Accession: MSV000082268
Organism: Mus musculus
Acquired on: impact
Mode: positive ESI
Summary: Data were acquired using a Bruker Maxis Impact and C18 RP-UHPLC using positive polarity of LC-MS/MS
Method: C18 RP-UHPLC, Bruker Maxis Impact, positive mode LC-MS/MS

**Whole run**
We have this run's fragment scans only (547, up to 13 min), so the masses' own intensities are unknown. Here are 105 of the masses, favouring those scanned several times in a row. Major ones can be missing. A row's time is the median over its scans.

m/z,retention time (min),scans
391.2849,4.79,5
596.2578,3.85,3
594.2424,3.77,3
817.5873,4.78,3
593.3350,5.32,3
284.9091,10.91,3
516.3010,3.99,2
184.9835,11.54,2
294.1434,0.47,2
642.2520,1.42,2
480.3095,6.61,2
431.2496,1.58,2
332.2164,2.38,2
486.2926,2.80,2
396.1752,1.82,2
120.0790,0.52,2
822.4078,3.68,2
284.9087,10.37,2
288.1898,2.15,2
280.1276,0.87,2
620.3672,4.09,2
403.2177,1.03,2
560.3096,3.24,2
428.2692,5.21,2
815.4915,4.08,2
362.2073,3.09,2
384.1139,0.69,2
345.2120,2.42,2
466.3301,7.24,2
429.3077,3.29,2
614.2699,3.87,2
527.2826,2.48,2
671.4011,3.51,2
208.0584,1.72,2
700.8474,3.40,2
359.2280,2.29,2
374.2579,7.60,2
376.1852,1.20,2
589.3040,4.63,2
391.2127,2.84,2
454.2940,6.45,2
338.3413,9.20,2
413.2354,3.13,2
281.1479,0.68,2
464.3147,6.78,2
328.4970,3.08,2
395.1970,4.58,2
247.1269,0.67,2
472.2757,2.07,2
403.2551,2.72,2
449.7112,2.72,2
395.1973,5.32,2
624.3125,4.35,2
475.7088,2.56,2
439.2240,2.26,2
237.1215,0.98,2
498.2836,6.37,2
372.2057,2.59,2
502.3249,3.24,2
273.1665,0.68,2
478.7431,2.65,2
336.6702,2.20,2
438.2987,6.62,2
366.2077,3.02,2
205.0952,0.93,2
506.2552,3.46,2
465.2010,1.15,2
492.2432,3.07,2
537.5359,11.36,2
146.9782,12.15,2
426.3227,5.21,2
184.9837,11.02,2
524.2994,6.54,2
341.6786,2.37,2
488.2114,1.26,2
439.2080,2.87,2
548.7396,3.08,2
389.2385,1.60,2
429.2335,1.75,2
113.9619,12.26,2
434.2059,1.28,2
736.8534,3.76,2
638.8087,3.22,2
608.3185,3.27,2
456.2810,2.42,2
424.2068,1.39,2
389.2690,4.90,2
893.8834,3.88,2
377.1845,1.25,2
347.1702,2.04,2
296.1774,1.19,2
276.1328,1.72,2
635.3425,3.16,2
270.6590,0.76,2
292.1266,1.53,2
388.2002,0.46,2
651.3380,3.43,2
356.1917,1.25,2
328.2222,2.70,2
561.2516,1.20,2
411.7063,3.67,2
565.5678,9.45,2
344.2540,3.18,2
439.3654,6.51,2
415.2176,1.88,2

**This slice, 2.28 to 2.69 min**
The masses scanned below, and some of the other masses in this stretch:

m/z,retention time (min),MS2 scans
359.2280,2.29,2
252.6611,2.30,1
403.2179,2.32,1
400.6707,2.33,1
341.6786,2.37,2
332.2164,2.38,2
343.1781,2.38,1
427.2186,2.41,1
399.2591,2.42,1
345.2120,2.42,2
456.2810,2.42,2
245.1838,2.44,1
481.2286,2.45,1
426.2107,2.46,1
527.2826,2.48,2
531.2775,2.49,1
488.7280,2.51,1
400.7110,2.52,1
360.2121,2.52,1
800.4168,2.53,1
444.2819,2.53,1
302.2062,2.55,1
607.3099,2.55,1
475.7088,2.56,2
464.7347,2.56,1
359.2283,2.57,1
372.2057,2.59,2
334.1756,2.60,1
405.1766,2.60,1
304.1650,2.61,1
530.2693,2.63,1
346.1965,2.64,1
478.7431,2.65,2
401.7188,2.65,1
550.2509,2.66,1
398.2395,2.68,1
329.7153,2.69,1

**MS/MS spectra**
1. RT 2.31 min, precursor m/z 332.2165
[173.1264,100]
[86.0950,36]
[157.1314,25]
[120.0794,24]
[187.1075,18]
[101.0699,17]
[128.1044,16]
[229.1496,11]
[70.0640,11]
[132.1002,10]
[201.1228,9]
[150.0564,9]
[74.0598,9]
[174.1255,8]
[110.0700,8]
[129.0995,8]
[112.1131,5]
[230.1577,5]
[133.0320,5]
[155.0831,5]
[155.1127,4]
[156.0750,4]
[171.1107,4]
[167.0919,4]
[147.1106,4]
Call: Ion C15H30N3O5+, likely [M+H]+ of C15H29N3O5; structure open.
Assigned peaks: 201.1228 C9H17N2O3+ | 187.1075 C8H15N2O3+ | 174.1255 C12H16N+ | 173.1264 C8H17N2O2+ | 157.1314 C8H17N2O+ | 156.0750 C6H10N3O2+ | 155.0831 C12H11+ | 132.1002 C6H14NO2+ | 110.0700 C5H8N3+ | 101.0699 C4H9N2O+ | 86.0950 C5H12N+ | 74.0598 C3H8NO+ | 70.0640 C4H8N+
Possible structures for C15H29N3O5 [M+H]+ (probability): 8% Ser-Leu-Leu, CC(C)CC(NC(=O)C(CC(C)C)NC(=O)C(N)CO)C(=O)O | 5% Ser-Leu-Ile, CCC(C)C(NC(=O)C(CC(C)C)NC(=O)C(N)CO)C(=O)O | 5% Ser-Ile-Ile, CCC(C)C(NC(=O)C(NC(=O)C(N)CO)C(C)CC)C(=O)O | 4% Ser-Ile-Leu, CCC(C)C(NC(=O)C(N)CO)C(=O)NC(CC(C)C)C(=O)O | 78% none of these

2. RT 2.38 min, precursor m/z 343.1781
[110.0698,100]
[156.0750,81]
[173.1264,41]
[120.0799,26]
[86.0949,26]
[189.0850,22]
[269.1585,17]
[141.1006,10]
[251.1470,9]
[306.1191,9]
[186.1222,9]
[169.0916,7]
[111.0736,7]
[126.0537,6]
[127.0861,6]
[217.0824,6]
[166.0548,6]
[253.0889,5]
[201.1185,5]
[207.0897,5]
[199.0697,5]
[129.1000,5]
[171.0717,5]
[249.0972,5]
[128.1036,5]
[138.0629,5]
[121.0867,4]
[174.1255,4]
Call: Low-mass fragments fit 86.0949 C5H12N+. Possible markers: 86.0949 (leucine or isoleucine immonium).

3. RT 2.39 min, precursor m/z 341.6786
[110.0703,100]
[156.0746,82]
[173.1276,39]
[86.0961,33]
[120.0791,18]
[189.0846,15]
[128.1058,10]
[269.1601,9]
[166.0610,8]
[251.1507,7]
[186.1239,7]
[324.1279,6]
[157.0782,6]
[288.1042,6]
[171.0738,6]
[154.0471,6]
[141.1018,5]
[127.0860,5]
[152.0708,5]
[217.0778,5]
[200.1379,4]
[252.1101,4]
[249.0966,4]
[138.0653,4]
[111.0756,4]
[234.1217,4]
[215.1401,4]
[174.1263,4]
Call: Low-mass fragments fit 141.1018 C7H13N2O+, 86.0961 C5H12N+. Possible markers: 86.0961 (leucine or isoleucine immonium).

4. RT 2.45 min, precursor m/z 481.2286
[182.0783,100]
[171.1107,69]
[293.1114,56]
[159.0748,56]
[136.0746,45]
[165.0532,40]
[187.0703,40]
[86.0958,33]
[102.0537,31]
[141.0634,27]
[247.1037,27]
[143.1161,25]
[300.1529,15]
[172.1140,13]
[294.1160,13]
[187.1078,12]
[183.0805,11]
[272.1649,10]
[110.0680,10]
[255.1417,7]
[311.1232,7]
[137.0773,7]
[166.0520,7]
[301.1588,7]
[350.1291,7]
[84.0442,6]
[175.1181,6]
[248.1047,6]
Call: Ion C22H33N4O8+, likely [M+H]+ of C22H32N4O8; structure open. Likely class: Polypeptides.
Assigned peaks: 350.1291 C16H20N3O6+ | 300.1529 C13H22N3O5+ | 293.1114 C14H17N2O5+ | 187.0703 C7H11N2O4+ | 175.1181 C6H15N4O2+ | 171.1107 C8H15N2O2+ | 165.0532 C9H9O3+ | 159.0748 C6H11N2O3+ | 143.1161 C7H15N2O+ | 141.0634 C6H9N2O2+ | 136.0746 C8H10NO+ | 102.0537 C4H8NO2+ | 86.0958 C5H12N+ | 84.0442 C4H6NO+
Possible structures for C22H32N4O8 [M+H]+ (probability): 7% CC(C)CC(N)C(=O)NCC(=O)NC(CCC(=O)O)C(=O)NC(Cc1ccc(O)cc1)C(=O)O (in silico) | 5% CCC(C)C(N)C(=O)NCC(=O)NC(CCC(=O)O)C(=O)NC(Cc1ccc(O)cc1)C(=O)O (in silico) | 88% none of these

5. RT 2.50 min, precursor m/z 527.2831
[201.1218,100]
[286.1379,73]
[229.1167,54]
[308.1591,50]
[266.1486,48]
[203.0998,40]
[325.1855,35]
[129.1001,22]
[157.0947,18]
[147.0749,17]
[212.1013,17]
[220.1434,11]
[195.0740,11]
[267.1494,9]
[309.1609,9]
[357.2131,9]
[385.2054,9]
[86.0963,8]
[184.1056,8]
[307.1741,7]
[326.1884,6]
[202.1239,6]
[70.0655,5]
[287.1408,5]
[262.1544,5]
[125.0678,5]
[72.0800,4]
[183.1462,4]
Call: Ion C23H39N6O8+, likely [M+H]+ of C23H38N6O8; structure open. This scan alone may not settle the call.
Assigned peaks: 385.2054 C17H29N4O6+ | 308.1591 C15H22N3O4+ | 286.1379 C12H20N3O5+ | 266.1486 C13H20N3O3+ | 220.1434 C12H18N3O+ | 212.1013 C9H14N3O3+ | 203.0998 C8H15N2O4+ | 201.1218 C9H17N2O3+ | 195.0740 C9H11N2O3+ | 184.1056 C8H14N3O2+ | 147.0749 C5H11N2O3+ | 86.0963 C5H12N+ | 72.0800 C4H10N+ | 70.0655 C4H8N+

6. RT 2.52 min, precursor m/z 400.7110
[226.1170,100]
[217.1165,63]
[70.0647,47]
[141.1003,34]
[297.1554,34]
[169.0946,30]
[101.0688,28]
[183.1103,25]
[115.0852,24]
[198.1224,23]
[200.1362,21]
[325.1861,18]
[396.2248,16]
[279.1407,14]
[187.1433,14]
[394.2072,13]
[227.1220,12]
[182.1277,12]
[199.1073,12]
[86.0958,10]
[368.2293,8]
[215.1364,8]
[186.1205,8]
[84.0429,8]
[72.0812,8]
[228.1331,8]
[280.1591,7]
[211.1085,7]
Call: Low-mass fragments fit 115.0852 C5H11N2O+, 101.0688 C4H9N2O+, 86.0958 C5H12N+, 72.0812 C4H10N+, 70.0647 C4H8N+. Possible markers: 70.0647 (proline immonium).

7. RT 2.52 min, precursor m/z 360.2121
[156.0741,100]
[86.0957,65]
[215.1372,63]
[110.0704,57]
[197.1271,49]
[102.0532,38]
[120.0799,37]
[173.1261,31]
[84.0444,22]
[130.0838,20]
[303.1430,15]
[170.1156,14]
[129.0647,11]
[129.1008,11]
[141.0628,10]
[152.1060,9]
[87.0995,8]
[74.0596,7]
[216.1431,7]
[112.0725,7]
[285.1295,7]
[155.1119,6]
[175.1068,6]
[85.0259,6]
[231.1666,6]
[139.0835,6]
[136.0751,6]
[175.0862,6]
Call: Tentatively Glu-Val-Leu, CC(C)CC(NC(=O)C(NC(=O)C(N)CCC(=O)O)C(C)C)C(=O)O or a related isomer (C16H29N3O6, [M+H]+). This scan alone may not settle the call.
Assigned peaks: 285.1295 C14H21O6+ (C2H9N3 lost) | 231.1666 C11H23N2O3+ | 215.1372 C10H19N2O3+ | 197.1271 C10H17N2O2+ | 175.1068 C7H15N2O3+ | 175.0862 C10H11N2O+ | 173.1261 C8H17N2O2+ | 170.1156 C9H16NO2+ | 156.0741 C6H10N3O2+ | 152.1060 C9H14NO+ | 136.0751 C8H10NO+ | 130.0838 C6H12NO2+ | 129.1008 C6H13N2O+ | 129.0647 C5H9N2O2+ | 110.0704 C5H8N3+ | 102.0532 C4H8NO2+ | 86.0957 C5H12N+ | 84.0444 C4H6NO+ | 74.0596 C3H8NO+
Possible structures for C16H29N3O6 [M+H]+ (probability): 10% Glu-Val-Leu, CC(C)CC(NC(=O)C(NC(=O)C(N)CCC(=O)O)C(C)C)C(=O)O | 8% Glu-Leu-Val, CC(C)CC(NC(=O)C(N)CCC(=O)O)C(=O)NC(C(=O)O)C(C)C | 4% Glu-Val-Ile, CCC(C)C(NC(=O)C(NC(=O)C(N)CCC(=O)O)C(C)C)C(=O)O | 3% Glu-Ile-Val, CCC(C)C(NC(=O)C(N)CCC(=O)O)C(=O)NC(C(=O)O)C(C)C | 75% none of these

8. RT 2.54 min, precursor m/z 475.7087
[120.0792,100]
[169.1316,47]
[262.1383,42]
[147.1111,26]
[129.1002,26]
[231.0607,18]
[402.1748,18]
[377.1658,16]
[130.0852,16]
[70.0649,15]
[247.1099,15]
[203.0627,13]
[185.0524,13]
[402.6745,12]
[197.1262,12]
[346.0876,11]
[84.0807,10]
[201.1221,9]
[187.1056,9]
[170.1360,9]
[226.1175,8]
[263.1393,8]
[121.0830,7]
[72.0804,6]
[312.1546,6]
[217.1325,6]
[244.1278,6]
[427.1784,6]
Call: Low-mass fragments fit 84.0807 C5H10N+, 72.0804 C4H10N+, 70.0649 C4H8N+. Possible markers: 70.0649 (proline immonium).

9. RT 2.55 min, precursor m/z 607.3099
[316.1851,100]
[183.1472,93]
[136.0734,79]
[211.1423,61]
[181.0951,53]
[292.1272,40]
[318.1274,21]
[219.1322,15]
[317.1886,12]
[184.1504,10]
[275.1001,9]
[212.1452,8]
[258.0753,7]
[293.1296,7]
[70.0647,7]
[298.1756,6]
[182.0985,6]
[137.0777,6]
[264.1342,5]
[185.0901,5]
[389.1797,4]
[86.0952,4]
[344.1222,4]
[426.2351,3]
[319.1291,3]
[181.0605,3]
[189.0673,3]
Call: Ion C28H43N6O9+, likely [M+H]+ of C28H42N6O9; structure open. Likely class: Polypeptides.
Assigned peaks: 316.1851 C14H26N3O5+ | 292.1272 C14H18N3O4+ | 211.1423 C11H19N2O2+ | 185.0901 C8H13N2O3+ | 183.1472 C10H19N2O+ | 181.0951 C9H13N2O2+ | 70.0647 C4H8N+
Possible structures for C28H42N6O9 [M+H]+ (probability): 8% CC(C)CC(NC(=O)C1CCCN1C(=O)C(CCC(N)=O)NC(=O)C(N)Cc1ccc(O)cc1)C(=O)NC(CO)C(=O)O (in silico) | 5% CCC(C)C(NC(=O)C1CCCN1C(=O)C(CCC(N)=O)NC(=O)C(N)Cc1ccc(O)cc1)C(=O)NC(CO)C(=O)O (in silico) | 87% none of these

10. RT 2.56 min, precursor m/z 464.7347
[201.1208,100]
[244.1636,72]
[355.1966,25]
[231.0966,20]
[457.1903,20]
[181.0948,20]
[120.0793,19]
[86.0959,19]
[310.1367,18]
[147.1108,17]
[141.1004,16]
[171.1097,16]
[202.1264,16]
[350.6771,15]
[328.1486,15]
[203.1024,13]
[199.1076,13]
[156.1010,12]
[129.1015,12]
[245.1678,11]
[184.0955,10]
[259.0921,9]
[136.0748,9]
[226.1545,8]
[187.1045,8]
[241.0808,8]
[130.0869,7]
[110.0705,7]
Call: Low-mass fragments fit 147.1108 C6H15N2O2+, 86.0959 C5H12N+. Possible markers: 86.0959 (leucine or isoleucine immonium).

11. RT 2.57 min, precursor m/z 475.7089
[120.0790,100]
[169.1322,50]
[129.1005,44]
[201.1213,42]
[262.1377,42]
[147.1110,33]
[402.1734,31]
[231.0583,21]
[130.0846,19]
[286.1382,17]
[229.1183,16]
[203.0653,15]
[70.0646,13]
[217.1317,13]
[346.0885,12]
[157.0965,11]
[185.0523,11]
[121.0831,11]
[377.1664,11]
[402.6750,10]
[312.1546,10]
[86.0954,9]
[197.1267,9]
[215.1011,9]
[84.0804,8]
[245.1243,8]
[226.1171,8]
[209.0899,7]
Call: Low-mass fragments fit 147.1110 C6H15N2O2+, 86.0954 C5H12N+, 84.0804 C5H10N+, 70.0646 C4H8N+.

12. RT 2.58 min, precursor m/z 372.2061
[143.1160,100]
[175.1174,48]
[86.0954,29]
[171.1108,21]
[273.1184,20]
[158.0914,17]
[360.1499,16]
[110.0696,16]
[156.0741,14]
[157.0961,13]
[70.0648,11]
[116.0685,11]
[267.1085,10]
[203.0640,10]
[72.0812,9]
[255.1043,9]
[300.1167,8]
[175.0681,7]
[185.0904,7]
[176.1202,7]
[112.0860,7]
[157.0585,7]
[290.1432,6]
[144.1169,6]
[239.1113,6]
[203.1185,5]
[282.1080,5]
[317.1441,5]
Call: Low-mass fragments fit 116.0685 C5H10NO2+, 86.0954 C5H12N+, 72.0812 C4H10N+, 70.0648 C4H8N+. Possible markers: 86.0954 (leucine or isoleucine immonium).

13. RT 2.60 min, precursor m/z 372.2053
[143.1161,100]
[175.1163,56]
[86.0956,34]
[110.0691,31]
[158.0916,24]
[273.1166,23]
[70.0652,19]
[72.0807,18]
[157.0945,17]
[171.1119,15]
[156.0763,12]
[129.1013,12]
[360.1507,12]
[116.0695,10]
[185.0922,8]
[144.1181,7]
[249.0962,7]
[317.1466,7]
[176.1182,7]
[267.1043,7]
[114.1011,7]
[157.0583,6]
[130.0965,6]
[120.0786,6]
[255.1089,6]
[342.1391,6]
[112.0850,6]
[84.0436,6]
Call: Low-mass fragments fit 116.0695 C5H10NO2+, 86.0956 C5H12N+, 84.0436 C4H6NO+, 72.0807 C4H10N+, 70.0652 C4H8N+. Possible markers: 86.0956 (leucine or isoleucine immonium), 70.0652 (proline immonium).

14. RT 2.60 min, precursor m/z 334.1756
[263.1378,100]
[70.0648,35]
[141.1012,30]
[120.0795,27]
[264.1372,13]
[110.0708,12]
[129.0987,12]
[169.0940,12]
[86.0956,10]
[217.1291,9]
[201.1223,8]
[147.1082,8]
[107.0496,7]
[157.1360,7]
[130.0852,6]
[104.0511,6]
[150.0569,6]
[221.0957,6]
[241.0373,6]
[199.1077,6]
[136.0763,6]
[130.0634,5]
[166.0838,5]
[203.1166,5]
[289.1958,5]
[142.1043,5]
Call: [M+H]+ of C17H23N3O4; probably Ala-Pro-Phe, CC(N)C(=O)N1CCCC1C(=O)NC(Cc1ccccc1)C(=O)O or a near isomer. Likely class: Polypeptides.
Assigned peaks: 263.1378 C14H19N2O3+ (C3H5NO lost) | 221.0957 C16H13O+ | 203.1166 C12H15N2O+ | 201.1223 C9H17N2O3+ | 199.1077 C9H15N2O3+ | 166.0838 C9H12NO2+ | 141.1012 C7H13N2O+ | 130.0852 C6H12NO2+ | 130.0634 C9H8N+ | 110.0708 C5H8N3+ | 86.0956 C5H12N+ | 70.0648 C4H8N+

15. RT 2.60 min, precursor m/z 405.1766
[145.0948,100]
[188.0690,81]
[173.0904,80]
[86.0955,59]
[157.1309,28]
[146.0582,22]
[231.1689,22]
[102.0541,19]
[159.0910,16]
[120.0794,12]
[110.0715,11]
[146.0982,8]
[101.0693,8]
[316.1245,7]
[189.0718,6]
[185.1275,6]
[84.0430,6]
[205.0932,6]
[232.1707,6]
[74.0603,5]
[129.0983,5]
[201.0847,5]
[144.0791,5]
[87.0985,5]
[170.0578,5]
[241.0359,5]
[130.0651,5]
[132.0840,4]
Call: Ion C19H25N4O6+, likely [M+H]+ of C19H24N4O6; structure open.
Assigned peaks: 316.1245 C16H18N3O4+ (C3H7NO2 lost) | 201.0847 C8H13N2O4+ | 188.0690 C11H10NO2+ | 185.1275 C9H17N2O2+ | 173.0904 C7H13N2O3+ | 170.0578 C11H8NO+ | 159.0910 C10H11N2+ | 157.1309 C8H17N2O+ | 146.0582 C9H8NO+ | 145.0948 C6H13N2O2+ | 144.0791 C10H10N+ | 130.0651 C9H8N+ | 102.0541 C4H8NO2+ | 101.0693 C4H9N2O+ | 86.0955 C5H12N+ | 84.0430 C4H6NO+ | 74.0603 C3H8NO+
Possible structures for C19H24N4O6 [M+H]+ (probability): 45% CC(N)C(=O)NC(CCC(=O)O)C(=O)NC(Cc1c[nH]c2ccccc12)C(=O)O | 12% CC(NC(=O)C(N)CCC(=O)O)C(=O)NC(Cc1c[nH]c2ccccc12)C(=O)O | 5% CC(N)C(=O)NC(CCC(=O)NC(Cc1c[nH]c2ccccc12)C(=O)O)C(=O)O | 38% none of these

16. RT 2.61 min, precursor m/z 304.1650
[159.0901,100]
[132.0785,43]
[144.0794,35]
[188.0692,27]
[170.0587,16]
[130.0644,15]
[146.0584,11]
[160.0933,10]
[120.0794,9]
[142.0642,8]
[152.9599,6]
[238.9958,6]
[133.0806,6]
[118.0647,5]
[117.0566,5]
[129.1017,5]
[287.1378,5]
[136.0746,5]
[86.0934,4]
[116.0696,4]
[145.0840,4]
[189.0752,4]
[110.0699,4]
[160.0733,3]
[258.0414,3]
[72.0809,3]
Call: [M+H]+ of C16H21N3O3; probably tryptophylvaline, CC(C)C(NC(=O)C(N)Cc1c[nH]c2ccccc12)C(=O)O or a near isomer. Likely class: Carboxylic acids and derivatives.
Assigned peaks: 287.1378 C16H19N2O3+ (NH3 lost) | 188.0692 C11H10NO2+ | 170.0587 C11H8NO+ | 159.0901 C10H11N2+ | 146.0584 C9H8NO+ | 144.0794 C10H10N+ | 142.0642 C10H8N+ | 136.0746 C8H10NO+ | 132.0785 C9H10N+ | 130.0644 C9H8N+ | 129.1017 C6H13N2O+ | 118.0647 C8H8N+ | 116.0696 C5H10NO2+

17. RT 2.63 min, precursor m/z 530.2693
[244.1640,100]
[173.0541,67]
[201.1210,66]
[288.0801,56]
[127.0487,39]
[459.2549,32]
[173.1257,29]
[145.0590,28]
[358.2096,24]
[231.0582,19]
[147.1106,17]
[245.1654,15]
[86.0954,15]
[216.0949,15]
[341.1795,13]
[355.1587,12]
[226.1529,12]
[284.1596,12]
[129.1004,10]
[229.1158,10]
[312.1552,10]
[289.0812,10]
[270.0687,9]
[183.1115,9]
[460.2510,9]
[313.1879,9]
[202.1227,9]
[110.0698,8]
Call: Low-mass fragments fit 147.1106 C6H15N2O2+, 145.0590 C5H9N2O3+, 86.0954 C5H12N+.

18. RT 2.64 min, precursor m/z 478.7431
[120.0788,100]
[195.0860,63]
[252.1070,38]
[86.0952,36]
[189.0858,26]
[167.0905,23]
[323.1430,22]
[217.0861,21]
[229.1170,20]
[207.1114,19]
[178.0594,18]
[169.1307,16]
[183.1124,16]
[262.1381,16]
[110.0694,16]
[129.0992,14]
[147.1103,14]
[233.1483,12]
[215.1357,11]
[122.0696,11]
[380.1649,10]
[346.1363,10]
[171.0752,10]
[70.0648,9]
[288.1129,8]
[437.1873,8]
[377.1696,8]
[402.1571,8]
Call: Low-mass fragments fit 147.1103 C6H15N2O2+, 86.0952 C5H12N+, 70.0648 C4H8N+. Possible markers: 86.0952 (leucine or isoleucine immonium).

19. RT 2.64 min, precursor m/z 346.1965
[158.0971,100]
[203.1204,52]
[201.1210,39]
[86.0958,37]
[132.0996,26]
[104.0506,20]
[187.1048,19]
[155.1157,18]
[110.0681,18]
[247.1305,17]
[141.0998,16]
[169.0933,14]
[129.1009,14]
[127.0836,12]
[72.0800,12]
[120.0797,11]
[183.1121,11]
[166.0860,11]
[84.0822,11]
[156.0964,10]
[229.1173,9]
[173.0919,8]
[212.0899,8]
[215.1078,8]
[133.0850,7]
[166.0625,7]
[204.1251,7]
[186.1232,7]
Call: Ion C15H28N3O6+, likely [M+H]+ of C15H27N3O6; structure open.

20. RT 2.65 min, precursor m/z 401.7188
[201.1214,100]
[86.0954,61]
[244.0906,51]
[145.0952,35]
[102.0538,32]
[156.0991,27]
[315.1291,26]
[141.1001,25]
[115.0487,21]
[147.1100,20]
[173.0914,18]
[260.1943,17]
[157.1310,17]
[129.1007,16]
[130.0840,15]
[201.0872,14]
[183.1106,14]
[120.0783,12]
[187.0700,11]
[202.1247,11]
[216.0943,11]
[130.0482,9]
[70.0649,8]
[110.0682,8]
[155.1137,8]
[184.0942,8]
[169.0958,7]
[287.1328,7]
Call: Low-mass fragments fit 145.0952 C6H13N2O2+, 115.0487 C4H7N2O2+, 102.0538 C4H8NO2+, 86.0954 C5H12N+, 70.0649 C4H8N+. Possible markers: 86.0954 (leucine or isoleucine immonium).

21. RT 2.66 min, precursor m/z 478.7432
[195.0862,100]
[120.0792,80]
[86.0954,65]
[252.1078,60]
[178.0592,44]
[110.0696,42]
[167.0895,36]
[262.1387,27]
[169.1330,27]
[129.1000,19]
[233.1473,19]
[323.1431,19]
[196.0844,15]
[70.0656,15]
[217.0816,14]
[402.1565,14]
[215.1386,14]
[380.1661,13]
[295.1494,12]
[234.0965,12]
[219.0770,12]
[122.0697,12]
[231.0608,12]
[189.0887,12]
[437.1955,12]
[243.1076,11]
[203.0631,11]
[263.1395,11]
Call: Low-mass fragments fit 169.1330 C9H17N2O+, 86.0954 C5H12N+, 70.0656 C4H8N+. Possible markers: 86.0954 (leucine or isoleucine immonium).

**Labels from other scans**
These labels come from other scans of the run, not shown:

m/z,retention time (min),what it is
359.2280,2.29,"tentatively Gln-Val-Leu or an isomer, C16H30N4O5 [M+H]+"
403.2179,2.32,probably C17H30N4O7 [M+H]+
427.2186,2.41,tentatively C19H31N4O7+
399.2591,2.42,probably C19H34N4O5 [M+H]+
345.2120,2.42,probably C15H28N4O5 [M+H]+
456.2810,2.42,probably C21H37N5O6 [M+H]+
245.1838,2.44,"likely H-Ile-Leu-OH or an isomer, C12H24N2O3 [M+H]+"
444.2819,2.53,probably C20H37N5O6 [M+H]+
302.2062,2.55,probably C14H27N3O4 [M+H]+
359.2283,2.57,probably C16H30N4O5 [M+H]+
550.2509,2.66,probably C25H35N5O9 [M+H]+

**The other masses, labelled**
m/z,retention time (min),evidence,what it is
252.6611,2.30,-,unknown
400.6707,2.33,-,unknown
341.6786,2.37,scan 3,unknown
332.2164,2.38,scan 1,probably C15H29N3O5 [M+H]+
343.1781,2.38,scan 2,unknown
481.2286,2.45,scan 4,probably C22H32N4O8 [M+H]+
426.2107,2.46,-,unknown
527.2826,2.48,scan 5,probably C23H38N6O8 [M+H]+
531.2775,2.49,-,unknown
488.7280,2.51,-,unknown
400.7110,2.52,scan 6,unknown
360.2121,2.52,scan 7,"tentatively Glu-Val-Leu or an isomer, C16H29N3O6 [M+H]+"
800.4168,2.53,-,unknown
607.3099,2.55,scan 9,probably C28H42N6O9 [M+H]+
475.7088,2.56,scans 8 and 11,unknown
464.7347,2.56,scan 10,unknown
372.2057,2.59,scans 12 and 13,unknown
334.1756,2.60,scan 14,"likely Ala-Pro-Phe or an isomer, C17H23N3O4 [M+H]+"
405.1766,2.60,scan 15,probably C19H24N4O6 [M+H]+
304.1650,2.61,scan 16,"likely tryptophylvaline or an isomer, C16H21N3O3 [M+H]+"
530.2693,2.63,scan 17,unknown
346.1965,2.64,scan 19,probably C15H27N3O6 [M+H]+
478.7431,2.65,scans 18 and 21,unknown
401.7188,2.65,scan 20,unknown
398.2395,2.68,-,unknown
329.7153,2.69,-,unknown